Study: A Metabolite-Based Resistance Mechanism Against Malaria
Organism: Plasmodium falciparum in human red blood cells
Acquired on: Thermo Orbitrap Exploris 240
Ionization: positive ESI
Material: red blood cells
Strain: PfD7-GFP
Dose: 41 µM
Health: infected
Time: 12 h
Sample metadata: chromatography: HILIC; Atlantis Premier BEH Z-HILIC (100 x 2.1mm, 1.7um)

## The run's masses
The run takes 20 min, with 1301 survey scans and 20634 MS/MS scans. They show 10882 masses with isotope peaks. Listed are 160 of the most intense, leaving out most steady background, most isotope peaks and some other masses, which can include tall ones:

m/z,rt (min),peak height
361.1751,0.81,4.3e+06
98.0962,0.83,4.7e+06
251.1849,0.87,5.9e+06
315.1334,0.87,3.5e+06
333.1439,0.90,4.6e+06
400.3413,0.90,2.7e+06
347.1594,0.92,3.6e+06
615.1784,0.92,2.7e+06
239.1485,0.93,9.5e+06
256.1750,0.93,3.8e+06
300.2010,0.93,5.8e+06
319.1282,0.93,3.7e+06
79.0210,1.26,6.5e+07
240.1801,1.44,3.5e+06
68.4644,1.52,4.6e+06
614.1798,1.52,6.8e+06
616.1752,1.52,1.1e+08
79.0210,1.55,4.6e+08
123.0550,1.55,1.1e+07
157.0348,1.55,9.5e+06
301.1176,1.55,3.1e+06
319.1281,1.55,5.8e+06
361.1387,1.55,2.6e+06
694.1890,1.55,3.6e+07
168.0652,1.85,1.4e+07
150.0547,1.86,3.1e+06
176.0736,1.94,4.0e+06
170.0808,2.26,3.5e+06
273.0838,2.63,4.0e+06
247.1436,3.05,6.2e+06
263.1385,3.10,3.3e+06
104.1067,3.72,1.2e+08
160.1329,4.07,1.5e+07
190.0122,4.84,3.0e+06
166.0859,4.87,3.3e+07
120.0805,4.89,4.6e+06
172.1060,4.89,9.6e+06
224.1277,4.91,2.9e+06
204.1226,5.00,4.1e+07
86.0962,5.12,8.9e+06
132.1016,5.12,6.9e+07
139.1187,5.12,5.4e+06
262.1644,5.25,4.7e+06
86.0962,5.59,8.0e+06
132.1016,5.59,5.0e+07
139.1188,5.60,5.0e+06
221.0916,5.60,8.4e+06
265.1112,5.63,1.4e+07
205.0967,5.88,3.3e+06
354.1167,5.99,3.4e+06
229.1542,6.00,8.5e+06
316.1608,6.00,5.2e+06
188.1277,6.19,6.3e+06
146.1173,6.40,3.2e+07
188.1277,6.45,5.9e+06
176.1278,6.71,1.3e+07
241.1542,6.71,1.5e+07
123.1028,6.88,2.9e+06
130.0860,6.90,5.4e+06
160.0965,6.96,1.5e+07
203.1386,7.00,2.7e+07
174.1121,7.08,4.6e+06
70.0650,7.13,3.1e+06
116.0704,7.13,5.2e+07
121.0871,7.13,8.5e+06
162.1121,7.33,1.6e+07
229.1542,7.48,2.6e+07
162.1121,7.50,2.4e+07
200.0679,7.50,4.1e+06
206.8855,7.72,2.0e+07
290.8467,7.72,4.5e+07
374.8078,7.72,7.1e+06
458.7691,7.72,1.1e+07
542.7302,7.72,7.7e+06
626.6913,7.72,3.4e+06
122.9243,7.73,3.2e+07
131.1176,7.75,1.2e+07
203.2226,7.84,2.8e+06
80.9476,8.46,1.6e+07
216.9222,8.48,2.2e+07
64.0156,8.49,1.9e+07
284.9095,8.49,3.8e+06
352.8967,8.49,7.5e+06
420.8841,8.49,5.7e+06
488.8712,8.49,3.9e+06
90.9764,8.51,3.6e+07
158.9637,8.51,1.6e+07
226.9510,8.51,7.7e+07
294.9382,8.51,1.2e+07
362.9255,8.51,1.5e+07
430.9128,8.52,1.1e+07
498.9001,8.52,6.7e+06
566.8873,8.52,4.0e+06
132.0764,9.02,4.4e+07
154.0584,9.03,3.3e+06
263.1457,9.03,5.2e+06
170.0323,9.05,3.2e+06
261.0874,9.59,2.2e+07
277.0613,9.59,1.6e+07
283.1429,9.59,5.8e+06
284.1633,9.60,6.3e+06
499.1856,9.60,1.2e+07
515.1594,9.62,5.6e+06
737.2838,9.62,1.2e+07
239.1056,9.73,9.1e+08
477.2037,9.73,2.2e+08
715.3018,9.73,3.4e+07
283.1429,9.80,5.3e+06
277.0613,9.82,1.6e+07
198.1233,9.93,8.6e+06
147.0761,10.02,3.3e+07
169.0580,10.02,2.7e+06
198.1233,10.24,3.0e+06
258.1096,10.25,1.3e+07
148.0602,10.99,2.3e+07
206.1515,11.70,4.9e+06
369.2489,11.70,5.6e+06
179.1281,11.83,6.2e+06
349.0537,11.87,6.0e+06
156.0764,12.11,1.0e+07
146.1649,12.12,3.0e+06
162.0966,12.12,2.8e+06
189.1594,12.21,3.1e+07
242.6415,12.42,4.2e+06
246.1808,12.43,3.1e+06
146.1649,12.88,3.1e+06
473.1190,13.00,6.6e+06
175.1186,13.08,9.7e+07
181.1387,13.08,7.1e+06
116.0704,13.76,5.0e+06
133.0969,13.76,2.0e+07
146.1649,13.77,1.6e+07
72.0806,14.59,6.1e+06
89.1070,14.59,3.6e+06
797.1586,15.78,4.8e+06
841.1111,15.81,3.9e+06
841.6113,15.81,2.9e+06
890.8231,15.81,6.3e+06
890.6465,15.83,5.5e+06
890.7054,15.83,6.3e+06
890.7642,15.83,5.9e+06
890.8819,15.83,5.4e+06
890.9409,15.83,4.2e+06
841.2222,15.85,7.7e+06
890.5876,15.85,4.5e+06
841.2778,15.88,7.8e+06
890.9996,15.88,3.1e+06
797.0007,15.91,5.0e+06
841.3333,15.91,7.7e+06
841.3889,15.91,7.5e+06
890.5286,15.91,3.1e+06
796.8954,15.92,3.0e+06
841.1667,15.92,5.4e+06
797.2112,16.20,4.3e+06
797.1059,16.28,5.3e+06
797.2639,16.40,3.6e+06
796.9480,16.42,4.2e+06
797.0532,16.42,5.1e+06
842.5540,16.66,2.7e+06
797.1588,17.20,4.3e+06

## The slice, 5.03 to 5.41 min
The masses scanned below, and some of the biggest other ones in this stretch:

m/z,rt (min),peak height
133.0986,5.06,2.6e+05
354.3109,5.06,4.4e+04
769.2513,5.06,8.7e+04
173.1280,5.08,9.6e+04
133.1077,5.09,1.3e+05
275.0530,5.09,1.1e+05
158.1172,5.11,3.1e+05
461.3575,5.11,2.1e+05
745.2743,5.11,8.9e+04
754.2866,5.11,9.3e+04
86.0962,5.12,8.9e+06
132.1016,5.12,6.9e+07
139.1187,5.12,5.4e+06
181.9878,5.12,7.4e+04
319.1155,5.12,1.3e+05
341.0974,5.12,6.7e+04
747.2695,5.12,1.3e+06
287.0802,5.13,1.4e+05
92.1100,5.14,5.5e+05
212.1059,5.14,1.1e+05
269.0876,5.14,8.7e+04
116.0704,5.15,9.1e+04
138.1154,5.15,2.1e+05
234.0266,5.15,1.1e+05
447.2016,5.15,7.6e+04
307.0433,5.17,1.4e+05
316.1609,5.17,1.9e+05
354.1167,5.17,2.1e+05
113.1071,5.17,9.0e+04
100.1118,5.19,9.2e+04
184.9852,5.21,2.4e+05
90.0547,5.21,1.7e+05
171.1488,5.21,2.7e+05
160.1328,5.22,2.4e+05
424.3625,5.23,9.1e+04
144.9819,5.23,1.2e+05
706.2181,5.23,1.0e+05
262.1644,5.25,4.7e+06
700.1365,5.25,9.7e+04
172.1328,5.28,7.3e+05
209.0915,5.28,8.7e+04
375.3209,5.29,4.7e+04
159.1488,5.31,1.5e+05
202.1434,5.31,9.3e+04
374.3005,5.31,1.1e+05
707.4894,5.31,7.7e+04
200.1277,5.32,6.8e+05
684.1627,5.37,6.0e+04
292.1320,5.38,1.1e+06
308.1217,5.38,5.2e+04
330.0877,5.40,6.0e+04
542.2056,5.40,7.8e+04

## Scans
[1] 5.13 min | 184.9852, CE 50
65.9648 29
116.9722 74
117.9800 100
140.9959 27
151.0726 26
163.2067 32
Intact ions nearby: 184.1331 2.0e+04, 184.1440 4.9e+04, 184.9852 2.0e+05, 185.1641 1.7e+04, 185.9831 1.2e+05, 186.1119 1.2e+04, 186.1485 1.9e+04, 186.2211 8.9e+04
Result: Likely inorganic or metal-containing ion. This scan alone may not settle the call. (p = 0.78)

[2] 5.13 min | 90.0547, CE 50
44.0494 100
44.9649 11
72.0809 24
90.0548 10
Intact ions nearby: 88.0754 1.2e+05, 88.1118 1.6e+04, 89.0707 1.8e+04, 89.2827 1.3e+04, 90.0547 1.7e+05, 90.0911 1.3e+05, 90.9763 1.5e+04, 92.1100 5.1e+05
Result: C3H8NO2+; most likely C3H7NO2 as [M+H]+. No structure assigned. (p = 0.79).
Candidates for C3H7NO2 [M+H]+, with the chance of each: Alanine, CC(N)C(=O)O (14%); Sarcosine, CNCC(=O)O (3%); something else (83%)
Peak assignments: m/z 90.0548 C3H8NO2+ precursor; m/z 44.0494 C2H6N+

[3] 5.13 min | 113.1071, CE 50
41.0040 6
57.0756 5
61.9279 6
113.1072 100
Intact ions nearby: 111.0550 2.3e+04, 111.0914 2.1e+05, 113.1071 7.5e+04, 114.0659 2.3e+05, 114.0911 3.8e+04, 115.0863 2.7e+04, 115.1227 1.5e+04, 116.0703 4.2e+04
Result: Best ion formula, uncertain: C6H13N2+.

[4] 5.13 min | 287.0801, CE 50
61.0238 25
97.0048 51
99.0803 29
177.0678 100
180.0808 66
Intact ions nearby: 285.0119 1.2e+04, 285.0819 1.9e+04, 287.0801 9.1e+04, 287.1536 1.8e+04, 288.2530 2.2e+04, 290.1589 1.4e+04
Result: Tentatively CCC1(COP(C)(=O)OC)COP(C)(=O)OC1 (C9H20O6P2, [M+H]+). This scan alone may not settle the call. (p = 0.66).
Candidates for C9H20O6P2 [M+H]+, with the chance of each: CCC1(COP(C)(=O)OC)COP(C)(=O)OC1 (66%); something else (34%)
Peak assignments: m/z 177.0678 C7H14O3P+; m/z 99.0803 C6H11O+; m/z 97.0048 CH6O3P+

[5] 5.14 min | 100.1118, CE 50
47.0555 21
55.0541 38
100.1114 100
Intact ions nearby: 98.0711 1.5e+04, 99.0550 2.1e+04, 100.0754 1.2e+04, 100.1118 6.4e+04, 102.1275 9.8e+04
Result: The ion is C6H14N+. This scan alone may not settle the call. (p = 0.98).
Peak assignments: m/z 100.1114 C6H14N+ precursor; m/z 55.0541 C4H7+

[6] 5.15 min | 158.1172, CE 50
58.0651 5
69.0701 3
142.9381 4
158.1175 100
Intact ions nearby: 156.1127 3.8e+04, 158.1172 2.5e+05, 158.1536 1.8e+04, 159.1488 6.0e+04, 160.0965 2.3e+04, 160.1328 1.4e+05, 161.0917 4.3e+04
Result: C8H16NO2+; most likely C8H15NO2 as [M+H]+. No structure assigned. (p = 0.78).
Peak assignments: m/z 158.1175 C8H16NO2+ precursor; m/z 69.0701 C5H9+; m/z 58.0651 C3H8N+

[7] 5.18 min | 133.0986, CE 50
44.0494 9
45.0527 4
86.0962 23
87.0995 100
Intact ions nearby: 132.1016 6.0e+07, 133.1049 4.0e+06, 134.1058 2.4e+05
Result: Low-mass fragments fit 86.0962 C5H12N+, 44.0494 C2H6N+. Commonly read as 86.0962 (leucine or isoleucine immonium), though other structures fit. No confident formula. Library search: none. The spectrum may be mixed.

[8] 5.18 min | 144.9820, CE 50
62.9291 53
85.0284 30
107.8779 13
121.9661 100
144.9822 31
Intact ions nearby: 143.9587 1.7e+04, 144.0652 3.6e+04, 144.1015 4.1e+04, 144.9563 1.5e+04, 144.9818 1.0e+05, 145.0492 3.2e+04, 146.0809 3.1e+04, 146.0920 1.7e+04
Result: Likely inorganic or metal-containing ion. (p = 0.65)

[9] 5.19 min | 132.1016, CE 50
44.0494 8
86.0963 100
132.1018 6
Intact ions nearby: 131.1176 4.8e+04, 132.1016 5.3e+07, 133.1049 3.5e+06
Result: [M+H]+ of C6H13NO2; probably Leucine, CC(C)CC(N)C(=O)O or a near isomer. (p = 0.82). Likely class: Carboxylic acids and derivatives.
Peak assignments: m/z 132.1018 C6H14NO2+ precursor; m/z 86.0963 C5H12N+; m/z 44.0494 C2H6N+

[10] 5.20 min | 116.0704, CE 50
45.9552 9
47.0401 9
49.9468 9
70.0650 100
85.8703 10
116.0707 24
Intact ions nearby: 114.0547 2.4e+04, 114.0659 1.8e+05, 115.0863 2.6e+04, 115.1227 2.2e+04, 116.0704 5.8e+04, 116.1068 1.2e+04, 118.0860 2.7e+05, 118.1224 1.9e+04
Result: C5H10NO2+; most likely C5H9NO2 as [M+H]+. No structure assigned. (p = 0.85). Likely class: Carboxylic acids and derivatives.
Candidates for C5H9NO2 [M+H]+, with the chance of each: Proline, O=C(O)C1CCCN1 (37%); something else (63%)
Peak assignments: m/z 116.0707 C5H10NO2+ precursor; m/z 70.0650 C4H8N+

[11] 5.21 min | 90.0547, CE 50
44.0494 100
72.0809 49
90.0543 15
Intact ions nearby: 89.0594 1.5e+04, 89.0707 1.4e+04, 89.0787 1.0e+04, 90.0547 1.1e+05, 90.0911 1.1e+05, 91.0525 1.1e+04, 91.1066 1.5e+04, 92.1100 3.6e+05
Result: Tentatively Alanine, CC(N)C(=O)O (C3H7NO2, [M+H]+). (p = 0.50).
Candidates for C3H7NO2 [M+H]+, with the chance of each: Alanine, CC(N)C(=O)O (50%); Sarcosine, CNCC(=O)O (13%); something else (37%)
Peak assignments: m/z 90.0543 C3H8NO2+ precursor; m/z 44.0494 C2H6N+

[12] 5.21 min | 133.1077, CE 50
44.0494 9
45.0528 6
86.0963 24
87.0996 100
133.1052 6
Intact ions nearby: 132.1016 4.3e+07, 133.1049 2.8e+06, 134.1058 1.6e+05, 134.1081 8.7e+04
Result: Low-mass fragments fit 86.0963 C5H12N+, 44.0494 C2H6N+. Commonly read as 86.0963 (leucine or isoleucine immonium), though other structures fit. No confident formula. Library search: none.

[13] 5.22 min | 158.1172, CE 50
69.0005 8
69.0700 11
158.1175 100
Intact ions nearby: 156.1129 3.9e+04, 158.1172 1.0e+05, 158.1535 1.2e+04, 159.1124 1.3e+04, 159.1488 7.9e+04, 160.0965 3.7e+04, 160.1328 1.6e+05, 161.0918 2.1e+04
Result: The ion is C8H16NO2+. This scan alone may not settle the call. (p = 0.97).
Peak assignments: m/z 158.1175 C8H16NO2+ precursor; m/z 69.0700 C5H9+

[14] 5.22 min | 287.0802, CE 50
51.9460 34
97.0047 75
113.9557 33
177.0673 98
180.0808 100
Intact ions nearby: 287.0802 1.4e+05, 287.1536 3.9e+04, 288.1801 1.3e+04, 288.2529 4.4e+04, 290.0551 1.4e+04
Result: C9H21O6P2+; most likely C9H20O6P2 as [M+H]+. No structure assigned. This scan alone may not settle the call. (p = 0.77).
Candidates for C9H20O6P2 [M+H]+, with the chance of each: CCC1(COP(C)(=O)OC)COP(C)(=O)OC1 (38%); something else (62%)
Peak assignments: m/z 177.0673 C7H14O3P+; m/z 97.0047 CH6O3P+

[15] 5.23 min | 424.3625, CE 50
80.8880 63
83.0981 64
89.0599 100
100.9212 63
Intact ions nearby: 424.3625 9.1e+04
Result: [M+NH4]+ of C22H46O6; a weak lead is Laureth-5, CCCCCCCCCCCCOCCOCCOCCOCCOCCO or something close to it. Much of the strong signal is not assigned to this ion.

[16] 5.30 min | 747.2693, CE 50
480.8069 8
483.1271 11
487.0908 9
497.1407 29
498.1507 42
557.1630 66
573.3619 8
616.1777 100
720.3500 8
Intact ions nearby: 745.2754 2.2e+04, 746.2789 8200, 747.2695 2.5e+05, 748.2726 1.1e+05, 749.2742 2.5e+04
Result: Formula only (level 4): C37H46BrF3N4O4, [M+H]+.
Peak assignments: m/z 487.0908 C25H25BrFO4+

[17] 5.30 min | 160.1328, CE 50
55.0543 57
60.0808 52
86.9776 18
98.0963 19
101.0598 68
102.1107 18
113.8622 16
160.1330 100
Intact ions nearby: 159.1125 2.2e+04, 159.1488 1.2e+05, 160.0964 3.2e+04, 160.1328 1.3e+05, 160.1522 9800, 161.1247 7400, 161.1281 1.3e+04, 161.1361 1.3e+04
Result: The ion is C8H18NO2+. (p = 1.00).
Peak assignments: m/z 160.1330 C8H18NO2+ precursor; m/z 101.0598 C5H9O2+; m/z 98.0963 C6H12N+; m/z 60.0808 C3H10N+; m/z 55.0543 C4H7+

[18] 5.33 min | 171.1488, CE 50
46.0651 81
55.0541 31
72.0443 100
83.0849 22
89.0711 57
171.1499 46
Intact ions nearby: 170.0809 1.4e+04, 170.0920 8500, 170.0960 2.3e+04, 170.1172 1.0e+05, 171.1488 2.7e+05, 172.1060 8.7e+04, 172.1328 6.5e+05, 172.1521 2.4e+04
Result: 3-Cyclohexyl-1,1-dimethylurea, CN(C)C(=O)NC1CCCCC1; C9H18N2O, [M+H]+. No standard was run. (p = 0.92). Likely class: Organic carbonic acids and derivatives.
Candidates for C9H18N2O [M+H]+, with the chance of each: 3-Cyclohexyl-1,1-dimethylurea, CN(C)C(=O)NC1CCCCC1 (92%); something else (8%)
Peak assignments: m/z 171.1499 C9H19N2O+ precursor; m/z 89.0711 C3H9N2O+; m/z 83.0849 C6H11+ from *C1CCCCC1; m/z 72.0443 C3H6NO+; m/z 55.0541 C4H7+; m/z 46.0651 C2H8N+

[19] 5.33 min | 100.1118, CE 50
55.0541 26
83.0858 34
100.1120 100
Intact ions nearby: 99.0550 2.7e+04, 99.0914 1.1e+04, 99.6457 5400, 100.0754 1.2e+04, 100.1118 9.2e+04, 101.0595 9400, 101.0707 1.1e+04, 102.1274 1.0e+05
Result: The ion is C6H14N+. (p = 1.00).
Peak assignments: m/z 100.1120 C6H14N+ precursor; m/z 83.0858 C6H11+; m/z 55.0541 C4H7+

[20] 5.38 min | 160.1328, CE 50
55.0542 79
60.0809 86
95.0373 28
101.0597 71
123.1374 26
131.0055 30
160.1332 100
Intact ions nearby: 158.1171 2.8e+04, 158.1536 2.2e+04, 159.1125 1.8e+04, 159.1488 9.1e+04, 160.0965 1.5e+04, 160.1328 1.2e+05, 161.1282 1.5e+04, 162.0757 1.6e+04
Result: The ion is C8H18NO2+. (p = 1.00).
Peak assignments: m/z 160.1332 C8H18NO2+ precursor; m/z 101.0597 C5H9O2+; m/z 60.0809 C3H10N+; m/z 55.0542 C4H7+

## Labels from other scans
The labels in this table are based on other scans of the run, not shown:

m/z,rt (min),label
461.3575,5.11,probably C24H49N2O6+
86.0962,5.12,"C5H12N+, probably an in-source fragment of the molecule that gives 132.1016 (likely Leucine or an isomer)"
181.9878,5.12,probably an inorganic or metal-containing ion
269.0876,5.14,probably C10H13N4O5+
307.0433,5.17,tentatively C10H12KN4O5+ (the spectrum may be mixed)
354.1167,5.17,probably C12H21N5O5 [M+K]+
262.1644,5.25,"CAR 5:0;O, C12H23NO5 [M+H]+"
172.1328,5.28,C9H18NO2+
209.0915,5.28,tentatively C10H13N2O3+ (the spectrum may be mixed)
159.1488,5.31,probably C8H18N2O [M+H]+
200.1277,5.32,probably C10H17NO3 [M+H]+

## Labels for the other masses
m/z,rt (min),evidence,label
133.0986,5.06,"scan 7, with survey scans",probably an isotope peak of 132.1016
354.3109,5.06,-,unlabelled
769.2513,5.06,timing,probably [M+Na]+ of the molecule that gives 747.2695 (C37H46BrF3N4O4)
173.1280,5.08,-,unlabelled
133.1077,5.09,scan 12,unlabelled
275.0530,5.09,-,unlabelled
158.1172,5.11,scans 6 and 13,probably C8H15NO2 [M+H]+
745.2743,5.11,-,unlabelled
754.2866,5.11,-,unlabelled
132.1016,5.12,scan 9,"likely Leucine or an isomer, C6H13NO2 [M+H]+"
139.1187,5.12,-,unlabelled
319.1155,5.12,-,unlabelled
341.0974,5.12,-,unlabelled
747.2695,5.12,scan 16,probably C37H46BrF3N4O4 [M+H]+
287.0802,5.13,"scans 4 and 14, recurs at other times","tentatively CCC1(COP(C)(=O)OC)COP(C)(=O)OC1, C9H20O6P2 [M+H]+, usually a lab contaminant (perhaps background, or a peak's tail)"
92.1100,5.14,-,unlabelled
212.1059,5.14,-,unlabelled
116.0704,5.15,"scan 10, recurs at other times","probably C5H9NO2 [M+H]+ (perhaps background, or a peak's tail)"
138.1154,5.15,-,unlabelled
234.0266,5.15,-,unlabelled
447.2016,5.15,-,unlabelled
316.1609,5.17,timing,probably [M+H]+ of the molecule that gives 354.1167 (C12H21N5O5)
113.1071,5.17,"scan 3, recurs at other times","tentatively C6H13N2+ (perhaps background, or a peak's tail)"
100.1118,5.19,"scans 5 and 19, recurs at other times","probably C6H14N+ (perhaps background, or a peak's tail)"
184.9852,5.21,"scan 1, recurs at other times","probably an inorganic or metal-containing ion (perhaps background, or a peak's tail)"
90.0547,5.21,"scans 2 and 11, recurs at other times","tentatively Alanine, C3H7NO2 [M+H]+ (perhaps background, or a peak's tail)"
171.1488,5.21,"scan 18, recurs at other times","3-Cyclohexyl-1,1-dimethylurea, C9H18N2O [M+H]+ (perhaps background, or a peak's tail)"
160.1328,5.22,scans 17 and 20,C8H18NO2+
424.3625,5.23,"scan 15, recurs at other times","tentatively Laureth-5 or an isomer, C22H46O6 [M+NH4]+ (the spectrum may be mixed), usually a lab contaminant (perhaps background, or a peak's tail)"
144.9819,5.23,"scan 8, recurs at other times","probably an inorganic or metal-containing ion (perhaps background, or a peak's tail)"
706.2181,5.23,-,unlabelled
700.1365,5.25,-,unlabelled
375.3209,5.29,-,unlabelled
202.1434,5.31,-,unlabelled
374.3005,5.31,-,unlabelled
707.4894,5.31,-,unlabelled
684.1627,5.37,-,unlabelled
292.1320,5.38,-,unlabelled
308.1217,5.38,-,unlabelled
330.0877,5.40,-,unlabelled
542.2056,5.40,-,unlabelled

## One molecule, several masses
- At 5.12 min, 2 masses probably come from one molecule, likely Leucine or an isomer (C6H13NO2): 132.1016 [M+H]+ and 86.0962 fragment.
- At 5.12 min, 2 masses probably come from one molecule, C37H46BrF3N4O4: 747.2695 [M+H]+ and 769.2513 [M+Na]+.
- At 5.17 min, 2 masses probably come from one molecule, C12H21N5O5: 354.1167 [M+K]+ and 316.1609 [M+H]+.